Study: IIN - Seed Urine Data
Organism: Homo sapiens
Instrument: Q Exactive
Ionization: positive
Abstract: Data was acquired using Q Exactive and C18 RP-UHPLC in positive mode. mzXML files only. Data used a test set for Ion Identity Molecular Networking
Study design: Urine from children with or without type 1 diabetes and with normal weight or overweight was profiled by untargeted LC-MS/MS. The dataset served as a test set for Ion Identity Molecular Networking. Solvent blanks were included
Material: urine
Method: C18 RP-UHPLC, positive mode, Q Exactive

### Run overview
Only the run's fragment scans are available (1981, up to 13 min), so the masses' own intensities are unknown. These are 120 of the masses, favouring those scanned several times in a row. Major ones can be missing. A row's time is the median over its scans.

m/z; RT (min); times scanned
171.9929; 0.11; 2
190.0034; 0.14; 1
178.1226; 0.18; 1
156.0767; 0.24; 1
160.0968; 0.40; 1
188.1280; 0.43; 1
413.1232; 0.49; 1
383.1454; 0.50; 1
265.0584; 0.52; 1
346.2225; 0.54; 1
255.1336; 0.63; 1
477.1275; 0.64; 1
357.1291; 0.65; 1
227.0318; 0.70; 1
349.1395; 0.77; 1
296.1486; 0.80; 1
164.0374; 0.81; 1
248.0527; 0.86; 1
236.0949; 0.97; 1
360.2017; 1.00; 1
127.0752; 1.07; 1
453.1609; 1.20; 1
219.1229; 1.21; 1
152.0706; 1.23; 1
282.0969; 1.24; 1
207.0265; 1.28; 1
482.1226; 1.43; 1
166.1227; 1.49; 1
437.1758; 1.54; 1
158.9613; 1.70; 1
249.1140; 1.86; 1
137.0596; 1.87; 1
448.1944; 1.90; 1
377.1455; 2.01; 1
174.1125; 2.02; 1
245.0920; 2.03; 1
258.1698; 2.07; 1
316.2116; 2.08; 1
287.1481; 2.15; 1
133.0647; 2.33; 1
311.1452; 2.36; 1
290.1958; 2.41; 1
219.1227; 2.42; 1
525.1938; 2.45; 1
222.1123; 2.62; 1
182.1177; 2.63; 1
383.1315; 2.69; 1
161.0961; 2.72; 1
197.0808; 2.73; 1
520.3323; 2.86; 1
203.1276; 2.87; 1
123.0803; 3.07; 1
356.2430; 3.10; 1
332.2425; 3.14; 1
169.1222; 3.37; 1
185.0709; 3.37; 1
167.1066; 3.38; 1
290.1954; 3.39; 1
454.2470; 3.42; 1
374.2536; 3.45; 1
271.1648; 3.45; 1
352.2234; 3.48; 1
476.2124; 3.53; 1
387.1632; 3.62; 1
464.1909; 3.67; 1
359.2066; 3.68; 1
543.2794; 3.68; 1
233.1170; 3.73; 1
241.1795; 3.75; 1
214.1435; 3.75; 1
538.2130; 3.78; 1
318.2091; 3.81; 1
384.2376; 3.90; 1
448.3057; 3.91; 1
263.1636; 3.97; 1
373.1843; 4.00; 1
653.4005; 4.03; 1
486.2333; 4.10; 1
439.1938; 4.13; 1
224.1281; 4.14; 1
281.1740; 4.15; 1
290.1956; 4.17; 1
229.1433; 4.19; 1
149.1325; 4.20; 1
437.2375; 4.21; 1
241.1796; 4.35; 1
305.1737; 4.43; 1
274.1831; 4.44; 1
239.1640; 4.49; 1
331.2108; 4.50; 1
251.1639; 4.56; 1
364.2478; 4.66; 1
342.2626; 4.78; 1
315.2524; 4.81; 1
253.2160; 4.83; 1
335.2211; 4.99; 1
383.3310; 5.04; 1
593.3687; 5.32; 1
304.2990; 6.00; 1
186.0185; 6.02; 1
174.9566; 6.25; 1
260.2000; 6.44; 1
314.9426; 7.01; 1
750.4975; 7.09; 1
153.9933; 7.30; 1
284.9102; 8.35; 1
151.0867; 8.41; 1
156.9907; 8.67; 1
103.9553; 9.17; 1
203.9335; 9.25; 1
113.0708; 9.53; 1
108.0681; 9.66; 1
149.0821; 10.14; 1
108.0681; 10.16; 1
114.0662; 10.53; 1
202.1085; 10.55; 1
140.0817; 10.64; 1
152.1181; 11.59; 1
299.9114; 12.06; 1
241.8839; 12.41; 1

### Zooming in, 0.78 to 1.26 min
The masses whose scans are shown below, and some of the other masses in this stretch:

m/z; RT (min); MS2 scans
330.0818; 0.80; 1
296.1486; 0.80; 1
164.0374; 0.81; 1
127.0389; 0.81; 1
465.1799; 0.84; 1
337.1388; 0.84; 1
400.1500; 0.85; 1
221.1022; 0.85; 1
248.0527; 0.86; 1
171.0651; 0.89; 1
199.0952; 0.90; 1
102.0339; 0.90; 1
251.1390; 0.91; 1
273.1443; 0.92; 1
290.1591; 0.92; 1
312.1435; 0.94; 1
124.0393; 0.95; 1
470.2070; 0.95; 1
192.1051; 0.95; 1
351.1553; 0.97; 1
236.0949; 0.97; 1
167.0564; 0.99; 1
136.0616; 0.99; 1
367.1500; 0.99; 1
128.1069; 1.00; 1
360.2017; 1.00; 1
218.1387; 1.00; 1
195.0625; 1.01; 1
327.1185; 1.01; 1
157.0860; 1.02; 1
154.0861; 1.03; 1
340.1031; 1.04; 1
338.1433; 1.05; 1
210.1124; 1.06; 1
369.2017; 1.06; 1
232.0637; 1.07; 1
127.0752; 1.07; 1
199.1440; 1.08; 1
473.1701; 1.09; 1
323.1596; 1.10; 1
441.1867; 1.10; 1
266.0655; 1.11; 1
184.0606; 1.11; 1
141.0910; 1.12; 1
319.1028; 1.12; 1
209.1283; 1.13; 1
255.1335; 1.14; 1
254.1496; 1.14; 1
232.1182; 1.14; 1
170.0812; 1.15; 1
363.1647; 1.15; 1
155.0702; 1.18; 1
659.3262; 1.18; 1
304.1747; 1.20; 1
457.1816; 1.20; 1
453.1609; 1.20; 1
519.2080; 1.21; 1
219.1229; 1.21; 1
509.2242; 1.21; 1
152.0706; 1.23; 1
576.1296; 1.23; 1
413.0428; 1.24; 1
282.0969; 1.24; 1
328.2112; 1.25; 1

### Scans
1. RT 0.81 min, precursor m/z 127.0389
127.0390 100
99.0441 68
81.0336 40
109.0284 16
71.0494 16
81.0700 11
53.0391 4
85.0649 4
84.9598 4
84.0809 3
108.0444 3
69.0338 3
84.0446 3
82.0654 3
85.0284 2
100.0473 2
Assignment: Composition C6H7O3+; not identified further.
Fragment ions: 53.0391 = C4H5+ (C2H2O3 lost) | 69.0338 = C4H5O+ (C2H2O2 lost) | 71.0494 = C4H7O+ (C2O2 lost) | 81.0336 = C5H5O+ (CH2O2 lost) | 99.0441 = C5H7O2+ (CO lost) | 109.0284 = C6H5O2+ (H2O lost) | 127.0390 = C6H7O3+ precursor

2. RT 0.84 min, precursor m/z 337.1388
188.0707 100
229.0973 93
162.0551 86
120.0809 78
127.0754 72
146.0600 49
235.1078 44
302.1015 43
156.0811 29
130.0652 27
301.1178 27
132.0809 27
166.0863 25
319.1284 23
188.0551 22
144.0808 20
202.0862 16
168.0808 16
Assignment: Ion C16H21N2O6+, likely [M+H]+ of C16H20N2O6; structure open.
Fragment ions: 120.0809 = C8H10N+ | 127.0754 = C7H11O2+ | 130.0652 = C9H8N+ | 132.0809 = C9H10N+ | 144.0808 = C10H10N+ | 146.0600 = C9H8NO+ | 156.0811 = C11H10N+ | 162.0551 = C9H8NO2+ | 166.0863 = C9H12NO2+ | 168.0808 = C12H10N+ | 188.0551 = C7H10NO5+ | 188.0707 = C11H10NO2+ | 202.0862 = C12H12NO2+ | 229.0973 = C13H13N2O2+ | 235.1078 = C12H15N2O3+ | 301.1178 = C16H17N2O4+ (2 H2O lost) | 302.1015 = C16H16NO5+ (H2O + NH3 lost) | 319.1284 = C16H19N2O5+ (H2O lost)

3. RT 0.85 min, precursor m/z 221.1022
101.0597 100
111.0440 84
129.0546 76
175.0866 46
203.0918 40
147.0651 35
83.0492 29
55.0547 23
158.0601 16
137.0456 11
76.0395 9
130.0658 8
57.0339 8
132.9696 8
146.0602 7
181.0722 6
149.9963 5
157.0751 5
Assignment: Ion C9H17O6+, likely [M+H]+ of C9H16O6; structure open.
Fragment ions: 55.0547 = C4H7+ | 57.0339 = C3H5O+ | 83.0492 = C5H7O+ | 101.0597 = C5H9O2+ | 111.0440 = C6H7O2+ | 129.0546 = C6H9O3+ (C3H8O3 lost) | 147.0651 = C6H11O4+ (C3H6O2 lost) | 203.0918 = C9H15O5+ (H2O lost)

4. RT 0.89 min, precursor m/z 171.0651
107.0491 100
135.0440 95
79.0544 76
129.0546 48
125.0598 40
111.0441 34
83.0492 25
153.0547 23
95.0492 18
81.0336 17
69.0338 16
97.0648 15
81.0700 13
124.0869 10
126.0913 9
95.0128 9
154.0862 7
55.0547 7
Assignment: Composition C8H11O4+; not identified further.
Fragment ions: 55.0547 = C4H7+ | 69.0338 = C4H5O+ | 79.0544 = C6H7+ (C2H4O4 lost) | 81.0336 = C5H5O+ (C3H6O3 lost) | 81.0700 = C6H9+ (C2H2O4 lost) | 83.0492 = C5H7O+ (C3H4O3 lost) | 95.0128 = C5H3O2+ (C3H8O2 lost) | 95.0492 = C6H7O+ (C2H4O3 lost) | 97.0648 = C6H9O+ (C2H2O3 lost) | 107.0491 = C7H7O+ (CH2O2 + H2O lost) | 111.0441 = C6H7O2+ (C2H4O2 lost) | 125.0598 = C7H9O2+ (CH2O2 lost) | 129.0546 = C6H9O3+ (C2H2O lost) | 135.0440 = C8H7O2+ (2 H2O lost) | 153.0547 = C8H9O3+ (H2O lost)

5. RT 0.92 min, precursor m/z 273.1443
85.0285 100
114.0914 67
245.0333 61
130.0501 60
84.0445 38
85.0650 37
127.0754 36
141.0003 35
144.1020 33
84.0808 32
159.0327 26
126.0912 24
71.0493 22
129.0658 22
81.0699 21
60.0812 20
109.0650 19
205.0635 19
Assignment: Ion C12H21N2O5+, likely [M+H]+ of C12H20N2O5; structure open. Likely class: Carboxylic acids and derivatives.
Fragment ions: 60.0812 = C3H10N+ | 71.0493 = C4H7O+ | 81.0699 = C6H9+ | 84.0445 = C4H6NO+ | 84.0808 = C5H10N+ | 85.0285 = C4H5O2+ | 85.0650 = C5H9O+ | 109.0650 = C7H9O+ | 114.0914 = C6H12NO+ | 126.0912 = C7H12NO+ | 127.0754 = C7H11O2+ | 129.0658 = C5H9N2O2+ | 130.0501 = C5H8NO3+ | 144.1020 = C7H14NO2+
Candidates for C12H20N2O5 [M+H]+, with the chance of each: CC(=O)CCCCC(=O)NC(CCC(N)=O)C(=O)O (in silico) (0.08) | CCCC(=O)CCC(=O)NC(CCC(N)=O)C(=O)O (in silico) (0.03) | NC(=O)CCC(NC(=O)C=CCCCCO)C(=O)O (in silico) (0.03) | something else (0.86)

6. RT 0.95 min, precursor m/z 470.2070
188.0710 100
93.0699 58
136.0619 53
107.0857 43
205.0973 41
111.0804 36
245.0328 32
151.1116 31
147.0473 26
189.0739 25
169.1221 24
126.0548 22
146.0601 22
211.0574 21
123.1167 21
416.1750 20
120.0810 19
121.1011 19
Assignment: Losses from the precursor: 3 H2O to 416.1750. Low-mass fragments fit 169.1221 C10H17O2+, 151.1116 C10H15O+, 136.0619 C5H6N5+, 126.0548 C6H8NO2+, 123.1167 C9H15+, 121.1011 C9H13+, 120.0810 C8H10N+, 111.0804 C7H11O+, 107.0857 C8H11+, 93.0699 C7H9+. No confident formula. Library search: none.

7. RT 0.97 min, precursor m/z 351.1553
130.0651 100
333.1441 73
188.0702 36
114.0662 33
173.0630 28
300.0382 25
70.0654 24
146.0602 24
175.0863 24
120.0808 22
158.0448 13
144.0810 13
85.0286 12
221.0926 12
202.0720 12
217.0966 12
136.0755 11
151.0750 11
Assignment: Best ion formula, uncertain: C17H23N2O6+.
Fragment ions: 70.0654 = C4H8N+ | 85.0286 = C4H5O2+ | 120.0808 = C8H10N+ | 130.0651 = C9H8N+ | 136.0755 = C8H10NO+ | 144.0810 = C10H10N+ | 146.0602 = C9H8NO+ | 151.0750 = C9H11O2+ | 158.0448 = C6H8NO4+ | 175.0863 = C10H11N2O+ | 188.0702 = C11H10NO2+ | 217.0966 = C12H13N2O2+ | 221.0926 = C11H13N2O3+ | 333.1441 = C17H21N2O5+ (H2O lost)

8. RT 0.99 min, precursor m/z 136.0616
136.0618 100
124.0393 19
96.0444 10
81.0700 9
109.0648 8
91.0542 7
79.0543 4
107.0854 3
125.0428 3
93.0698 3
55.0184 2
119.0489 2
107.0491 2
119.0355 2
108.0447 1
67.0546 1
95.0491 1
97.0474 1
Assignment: Best ion formula, uncertain: C5H6N5+.

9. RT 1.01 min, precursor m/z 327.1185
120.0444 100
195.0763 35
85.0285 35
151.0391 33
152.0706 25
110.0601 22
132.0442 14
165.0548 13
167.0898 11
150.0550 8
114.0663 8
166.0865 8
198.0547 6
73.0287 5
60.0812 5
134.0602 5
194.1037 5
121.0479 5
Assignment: Ion C14H19N2O7+, likely [M+H]+ of C14H18N2O7; structure open.
Fragment ions: 60.0812 = C3H10N+ | 73.0287 = C3H5O2+ | 85.0285 = C4H5O2+ | 110.0601 = C6H8NO+ | 120.0444 = C7H6NO+ | 132.0442 = C8H6NO+ | 134.0602 = C8H8NO+ | 150.0550 = C8H8NO2+ | 151.0391 = C8H7O3+ | 152.0706 = C8H10NO2+ | 165.0548 = C9H9O3+ | 166.0865 = C9H12NO2+ | 195.0763 = C9H11N2O3+ | 198.0547 = C12H8NO2+

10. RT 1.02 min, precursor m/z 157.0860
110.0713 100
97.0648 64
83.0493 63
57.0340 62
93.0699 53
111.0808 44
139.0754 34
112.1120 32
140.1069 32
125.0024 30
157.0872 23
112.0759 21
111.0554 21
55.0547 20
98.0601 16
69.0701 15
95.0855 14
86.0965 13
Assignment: Losses from the precursor: H2O to 139.0754, CH2O2 to 111.0808, C2H4O2 to 97.0648, CH2O2 + H2O to 93.0699. Low-mass fragments fit 112.0759 C6H10NO+, 111.0808 C7H11O+, 111.0554 C5H7N2O+, 110.0713 C5H8N3+, 98.0601 C5H8NO+, 97.0648 C6H9O+, 95.0855 C7H11+, 93.0699 C7H9+, 83.0493 C5H7O+, 69.0701 C5H9+, 57.0340 C3H5O+, 55.0547 C4H7+. No confident formula. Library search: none.

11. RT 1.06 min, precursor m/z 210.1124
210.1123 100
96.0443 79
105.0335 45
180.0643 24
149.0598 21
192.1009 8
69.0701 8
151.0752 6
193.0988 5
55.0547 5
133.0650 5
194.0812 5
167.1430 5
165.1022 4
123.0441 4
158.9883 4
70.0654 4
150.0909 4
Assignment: Composition C11H16NO3+; not identified further. May be an in-source fragment.
Fragment ions: 55.0547 = C4H7+ | 69.0701 = C5H9+ | 70.0654 = C4H8N+ | 96.0443 = C5H6NO+ | 105.0335 = C7H5O+ | 123.0441 = C7H7O2+ (C4H9NO lost) | 133.0650 = C9H9O+ (C2H7NO2 lost) | 149.0598 = C9H9O2+ (C2H7NO lost) | 150.0909 = C9H12NO+ (C2H4O2 lost) | 151.0752 = C9H11O2+ (C2H5NO lost) | 194.0812 = C10H12NO3+ (CH4 lost) | 210.1123 = C11H16NO3+ precursor

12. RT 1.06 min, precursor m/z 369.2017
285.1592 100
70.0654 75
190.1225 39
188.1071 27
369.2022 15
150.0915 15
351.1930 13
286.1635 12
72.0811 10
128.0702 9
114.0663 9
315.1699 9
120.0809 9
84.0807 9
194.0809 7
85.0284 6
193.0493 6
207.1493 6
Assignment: Ion C18H29N2O6+, likely [M+H]+ of C18H28N2O6; structure open.
Fragment ions: 70.0654 = C4H8N+ | 72.0811 = C4H10N+ | 84.0807 = C5H10N+ | 85.0284 = C4H5O2+ | 120.0809 = C8H10N+ | 128.0702 = C6H10NO2+ | 150.0915 = C9H12NO+ | 188.1071 = C12H14NO+ | 190.1225 = C12H16NO+ | 193.0493 = C10H9O4+ | 194.0809 = C10H12NO3+ | 207.1493 = C12H19N2O+ | 285.1592 = C17H21N2O2+ | 315.1699 = C18H23N2O3+ (3 H2O lost) | 369.2022 = C18H29N2O6+ precursor
Candidates for C18H28N2O6 [M+H]+, with the chance of each: O=C(Cc1ccccc1)NCCCCNCC(=O)C(O)C(O)C(O)CO (in silico) (0.19) | something else (0.81)

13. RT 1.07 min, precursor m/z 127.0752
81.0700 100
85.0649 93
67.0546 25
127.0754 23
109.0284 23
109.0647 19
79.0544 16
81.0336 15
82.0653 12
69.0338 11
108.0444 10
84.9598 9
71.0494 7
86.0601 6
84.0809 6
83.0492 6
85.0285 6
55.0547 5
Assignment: Composition C7H11O2+; not identified further.
Fragment ions: 55.0547 = C4H7+ (C3H4O2 lost) | 67.0546 = C5H7+ (C2H4O2 lost) | 69.0338 = C4H5O+ (C3H6O lost) | 71.0494 = C4H7O+ (C3H4O lost) | 79.0544 = C6H7+ (CH4O2 lost) | 81.0336 = C5H5O+ (C2H6O lost) | 81.0700 = C6H9+ (CH2O2 lost) | 83.0492 = C5H7O+ (C2H4O lost) | 85.0285 = C4H5O2+ (C3H6 lost) | 85.0649 = C5H9O+ (C2H2O lost) | 109.0647 = C7H9O+ (H2O lost) | 127.0754 = C7H11O2+ precursor

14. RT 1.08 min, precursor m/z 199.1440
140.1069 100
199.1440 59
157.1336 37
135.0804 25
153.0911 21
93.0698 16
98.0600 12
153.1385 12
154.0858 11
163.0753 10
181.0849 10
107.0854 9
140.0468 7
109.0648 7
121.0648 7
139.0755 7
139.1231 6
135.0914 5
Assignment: Composition C10H19N2O2+; not identified further.
Fragment ions: 93.0698 = C7H9+ | 98.0600 = C5H8NO+ | 107.0854 = C8H11+ (C2H8N2O2 lost) | 109.0648 = C7H9O+ (C3H10N2O lost) | 121.0648 = C8H9O+ | 135.0804 = C9H11O+ | 135.0914 = C8H11N2+ | 139.0755 = C8H11O2+ (C2H8N2 lost) | 139.1231 = C8H15N2+ (C2H4O2 lost) | 140.1069 = C8H14NO+ (C2H5NO lost) | 153.0911 = C9H13O2+ (CH6N2 lost) | 153.1385 = C9H17N2+ (CH2O2 lost) | 154.0858 = C8H12NO2+ (C2H7N lost) | 157.1336 = C8H17N2O+ (C2H2O lost) | 199.1440 = C10H19N2O2+ precursor

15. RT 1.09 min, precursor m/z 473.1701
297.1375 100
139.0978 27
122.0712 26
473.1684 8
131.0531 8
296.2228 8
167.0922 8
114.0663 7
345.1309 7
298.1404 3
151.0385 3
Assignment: Losses from the precursor: C6H8O6 to 297.1375. Low-mass fragments fit 139.0978 C6H11N4+, 122.0712 C6H8N3+, 114.0663 C4H8N3O+. Tentative formulas, best first: C19H29N4O8S+ 0.12. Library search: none.

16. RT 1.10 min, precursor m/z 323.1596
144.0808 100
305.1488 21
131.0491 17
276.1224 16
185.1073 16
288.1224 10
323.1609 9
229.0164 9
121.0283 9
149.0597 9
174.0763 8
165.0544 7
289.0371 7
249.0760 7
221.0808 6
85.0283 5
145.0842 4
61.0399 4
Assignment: Ion C16H23N2O5+, likely [M+H]+ of C16H22N2O5; structure open.
Fragment ions: 85.0283 = C4H5O2+ | 121.0283 = C7H5O2+ | 131.0491 = C9H7O+ | 144.0808 = C10H10N+ | 149.0597 = C9H9O2+ | 165.0544 = C9H9O3+ | 174.0763 = C7H12NO4+ | 185.1073 = C12H13N2+ | 221.0808 = C12H13O4+ | 249.0760 = C13H13O5+ (C3H10N2 lost) | 276.1224 = C15H18NO4+ (CH5NO lost) | 288.1224 = C16H18NO4+ (H2O + NH3 lost) | 305.1488 = C16H21N2O4+ (H2O lost) | 323.1609 = C16H23N2O5+ precursor

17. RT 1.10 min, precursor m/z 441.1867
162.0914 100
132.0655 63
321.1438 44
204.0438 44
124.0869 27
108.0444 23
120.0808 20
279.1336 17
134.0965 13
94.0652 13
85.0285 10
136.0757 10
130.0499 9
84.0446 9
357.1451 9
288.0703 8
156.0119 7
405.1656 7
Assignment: Losses from the precursor: C6H10O5 to 279.1336. Low-mass fragments fit 136.0757 C8H10NO+, 134.0965 C9H12N+, 132.0655 C5H10NO3+, 130.0499 C5H8NO3+, 124.0869 C6H10N3+, 120.0808 C8H10N+, 108.0444 C6H6NO+, 94.0652 C6H8N+, 85.0285 C4H5O2+, 84.0446 C4H6NO+. Tentative formulas, best first: C20H29N2O9+ 0.40. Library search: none.

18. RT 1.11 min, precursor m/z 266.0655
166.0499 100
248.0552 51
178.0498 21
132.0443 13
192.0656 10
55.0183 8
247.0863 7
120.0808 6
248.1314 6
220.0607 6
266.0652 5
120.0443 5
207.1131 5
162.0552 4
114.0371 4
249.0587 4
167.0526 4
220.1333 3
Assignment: Ion C12H12NO6+, likely [M+H]+ of C12H11NO6; structure open.
Fragment ions: 55.0183 = C3H3O+ | 120.0443 = C7H6NO+ | 120.0808 = C8H10N+ | 132.0443 = C8H6NO+ | 162.0552 = C9H8NO2+ | 166.0499 = C8H8NO3+ | 178.0498 = C9H8NO3+ (C3H4O3 lost) | 192.0656 = C10H10NO3+ (C2H2O3 lost) | 220.0607 = C11H10NO4+ (CH2O2 lost) | 248.0552 = C12H10NO5+ (H2O lost) | 266.0652 = C12H12NO6+ precursor

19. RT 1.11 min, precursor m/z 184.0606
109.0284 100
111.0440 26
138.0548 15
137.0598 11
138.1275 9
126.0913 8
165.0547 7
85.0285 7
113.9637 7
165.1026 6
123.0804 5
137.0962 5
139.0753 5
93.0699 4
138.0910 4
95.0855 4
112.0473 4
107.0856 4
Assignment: Ion C8H10NO4+, likely [M+H]+ of C8H9NO4; structure open. Likely class: Carboxylic acids and derivatives.
Fragment ions: 85.0285 = C4H5O2+ (C4H5NO2 lost) | 93.0699 = C7H9+ (CHNO4 lost) | 109.0284 = C6H5O2+ (C2H5NO2 lost) | 111.0440 = C6H7O2+ (C2H3NO2 lost) | 138.0548 = C7H8NO2+ (CH2O2 lost)

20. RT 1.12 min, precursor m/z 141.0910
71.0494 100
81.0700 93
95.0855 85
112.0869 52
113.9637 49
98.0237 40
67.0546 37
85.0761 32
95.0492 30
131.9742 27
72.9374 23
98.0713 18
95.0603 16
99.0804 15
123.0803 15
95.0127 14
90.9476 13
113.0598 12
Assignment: Composition C8H13O2+; not identified further.
Fragment ions: 67.0546 = C5H7+ (C3H6O2 lost) | 71.0494 = C4H7O+ (C4H6O lost) | 81.0700 = C6H9+ (C2H4O2 lost) | 95.0492 = C6H7O+ (C2H6O lost) | 95.0855 = C7H11+ (CH2O2 lost) | 99.0804 = C6H11O+ (C2H2O lost) | 113.0598 = C6H9O2+ (C2H4 lost) | 123.0803 = C8H11O+ (H2O lost)

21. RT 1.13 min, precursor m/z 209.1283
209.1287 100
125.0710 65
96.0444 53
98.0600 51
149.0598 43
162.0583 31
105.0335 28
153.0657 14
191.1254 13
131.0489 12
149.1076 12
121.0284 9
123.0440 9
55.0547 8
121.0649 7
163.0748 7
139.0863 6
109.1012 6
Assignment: Composition C11H17N2O2+; not identified further.
Fragment ions: 55.0547 = C4H7+ | 96.0444 = C5H6NO+ | 98.0600 = C5H8NO+ | 105.0335 = C7H5O+ | 109.1012 = C8H13+ | 121.0284 = C7H5O2+ (C4H12N2 lost) | 121.0649 = C8H9O+ (C3H8N2O lost) | 123.0440 = C7H7O2+ (C4H10N2 lost) | 125.0710 = C6H9N2O+ (C5H8O lost) | 131.0489 = C9H7O+ | 139.0863 = C7H11N2O+ (C4H6O lost) | 149.0598 = C9H9O2+ (C2H8N2 lost) | 149.1076 = C9H13N2+ (C2H4O2 lost) | 153.0657 = C7H9N2O2+ (C4H8 lost) | 163.0748 = C10H11O2+ (CH6N2 lost) | 209.1287 = C11H17N2O2+ precursor

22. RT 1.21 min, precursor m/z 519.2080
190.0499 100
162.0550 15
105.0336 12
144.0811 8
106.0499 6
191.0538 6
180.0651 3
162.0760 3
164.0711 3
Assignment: Low-mass fragments fit 144.0811 C10H10N+, 106.0499 C3H8NO3+. Tentative formulas, best first: C24H31N4O9+ 0.31. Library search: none.

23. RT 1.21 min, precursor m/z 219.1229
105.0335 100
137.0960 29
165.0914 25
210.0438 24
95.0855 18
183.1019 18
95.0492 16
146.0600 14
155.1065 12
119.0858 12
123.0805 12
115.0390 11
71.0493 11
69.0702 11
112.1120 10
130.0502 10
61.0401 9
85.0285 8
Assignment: Ion C10H19O5+, likely [M+H]+ of C10H18O5; structure open.
Fragment ions: 69.0702 = C5H9+ | 71.0493 = C4H7O+ | 85.0285 = C4H5O2+ | 95.0492 = C6H7O+ | 95.0855 = C7H11+ | 105.0335 = C7H5O+ | 115.0390 = C5H7O3+ | 119.0858 = C9H11+ | 123.0805 = C8H11O+ | 137.0960 = C9H13O+ | 155.1065 = C9H15O2+ (CH2O2 + H2O lost) | 165.0914 = C10H13O2+ (3 H2O lost) | 183.1019 = C10H15O3+ (2 H2O lost)

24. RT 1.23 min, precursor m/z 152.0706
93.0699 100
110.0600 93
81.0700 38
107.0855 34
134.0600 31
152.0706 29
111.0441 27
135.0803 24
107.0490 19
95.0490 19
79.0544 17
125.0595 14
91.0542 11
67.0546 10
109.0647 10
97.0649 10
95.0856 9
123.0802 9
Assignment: Composition C8H10NO2+; not identified further.
Fragment ions: 67.0546 = C5H7+ (C3H3NO2 lost) | 79.0544 = C6H7+ (C2H3NO2 lost) | 81.0700 = C6H9+ (C2HNO2 lost) | 91.0542 = C7H7+ (CH3NO2 lost) | 93.0699 = C7H9+ (CHNO2 lost) | 95.0490 = C6H7O+ (C2H3NO lost) | 97.0649 = C6H9O+ (C2HNO lost) | 107.0490 = C7H7O+ (CH3NO lost) | 109.0647 = C7H9O+ (HNCO lost) | 110.0600 = C6H8NO+ (C2H2O lost) | 111.0441 = C6H7O2+ (C2H3N lost) | 125.0595 = C7H9O2+ (HCN lost) | 134.0600 = C8H8NO+ (H2O lost) | 152.0706 = C8H10NO2+ precursor

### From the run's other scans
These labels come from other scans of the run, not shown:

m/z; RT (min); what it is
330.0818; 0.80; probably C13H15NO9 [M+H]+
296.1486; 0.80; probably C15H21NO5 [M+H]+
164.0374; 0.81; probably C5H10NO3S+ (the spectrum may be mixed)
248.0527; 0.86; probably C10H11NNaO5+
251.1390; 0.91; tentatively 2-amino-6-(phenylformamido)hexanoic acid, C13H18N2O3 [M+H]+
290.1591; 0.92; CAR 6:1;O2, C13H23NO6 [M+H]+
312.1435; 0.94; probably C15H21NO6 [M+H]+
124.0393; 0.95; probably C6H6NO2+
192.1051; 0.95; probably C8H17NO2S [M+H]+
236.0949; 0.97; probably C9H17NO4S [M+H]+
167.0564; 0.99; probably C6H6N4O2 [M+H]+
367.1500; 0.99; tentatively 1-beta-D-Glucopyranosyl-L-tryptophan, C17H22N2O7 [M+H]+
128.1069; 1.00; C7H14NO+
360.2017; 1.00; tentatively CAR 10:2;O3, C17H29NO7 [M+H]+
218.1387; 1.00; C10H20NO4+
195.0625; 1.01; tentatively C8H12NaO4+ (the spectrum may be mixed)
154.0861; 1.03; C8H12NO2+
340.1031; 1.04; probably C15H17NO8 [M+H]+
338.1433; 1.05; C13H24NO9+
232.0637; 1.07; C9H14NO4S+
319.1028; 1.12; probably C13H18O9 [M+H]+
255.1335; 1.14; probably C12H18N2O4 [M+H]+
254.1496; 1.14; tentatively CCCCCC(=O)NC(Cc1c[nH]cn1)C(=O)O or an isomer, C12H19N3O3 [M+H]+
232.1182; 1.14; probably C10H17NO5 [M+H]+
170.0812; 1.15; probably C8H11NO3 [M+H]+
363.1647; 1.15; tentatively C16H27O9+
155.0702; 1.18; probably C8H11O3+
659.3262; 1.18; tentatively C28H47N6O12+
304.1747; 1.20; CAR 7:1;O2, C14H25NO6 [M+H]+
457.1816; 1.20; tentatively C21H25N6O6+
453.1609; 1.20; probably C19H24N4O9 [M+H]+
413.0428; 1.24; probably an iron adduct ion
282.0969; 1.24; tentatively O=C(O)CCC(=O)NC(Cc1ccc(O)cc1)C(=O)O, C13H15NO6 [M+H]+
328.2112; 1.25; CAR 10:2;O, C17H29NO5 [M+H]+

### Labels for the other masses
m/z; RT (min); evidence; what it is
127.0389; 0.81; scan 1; C6H7O3+
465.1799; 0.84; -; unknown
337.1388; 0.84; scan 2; probably C16H20N2O6 [M+H]+
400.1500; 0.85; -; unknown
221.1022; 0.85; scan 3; probably C9H16O6 [M+H]+
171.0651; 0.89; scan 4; C8H11O4+
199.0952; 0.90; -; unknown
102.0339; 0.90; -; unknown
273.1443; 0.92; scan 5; probably C12H20N2O5 [M+H]+
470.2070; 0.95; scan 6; unknown
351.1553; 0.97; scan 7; tentatively C17H23N2O6+
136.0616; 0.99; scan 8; tentatively C5H6N5+
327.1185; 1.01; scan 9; probably C14H18N2O7 [M+H]+
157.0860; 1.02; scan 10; unknown
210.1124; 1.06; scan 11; C11H16NO3+
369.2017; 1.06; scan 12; probably C18H28N2O6 [M+H]+
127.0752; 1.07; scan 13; C7H11O2+
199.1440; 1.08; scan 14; C10H19N2O2+
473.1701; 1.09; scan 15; unknown
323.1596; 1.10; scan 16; probably C16H22N2O5 [M+H]+
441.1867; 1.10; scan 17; unknown
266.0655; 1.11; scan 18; probably C12H11NO6 [M+H]+
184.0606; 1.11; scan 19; probably C8H9NO4 [M+H]+
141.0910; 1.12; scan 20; C8H13O2+
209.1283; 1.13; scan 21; C11H17N2O2+
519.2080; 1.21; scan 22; unknown
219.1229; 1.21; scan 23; probably C10H18O5 [M+H]+
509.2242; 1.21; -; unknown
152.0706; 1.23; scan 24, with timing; probably [M+H-H2O]+ of the molecule that gives 170.0812 (C8H11NO3)
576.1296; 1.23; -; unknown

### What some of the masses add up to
- At 1.15 min, 2 masses probably come from one molecule, C8H11NO3: 170.0812 [M+H]+ and 152.0706 [M+H-H2O]+.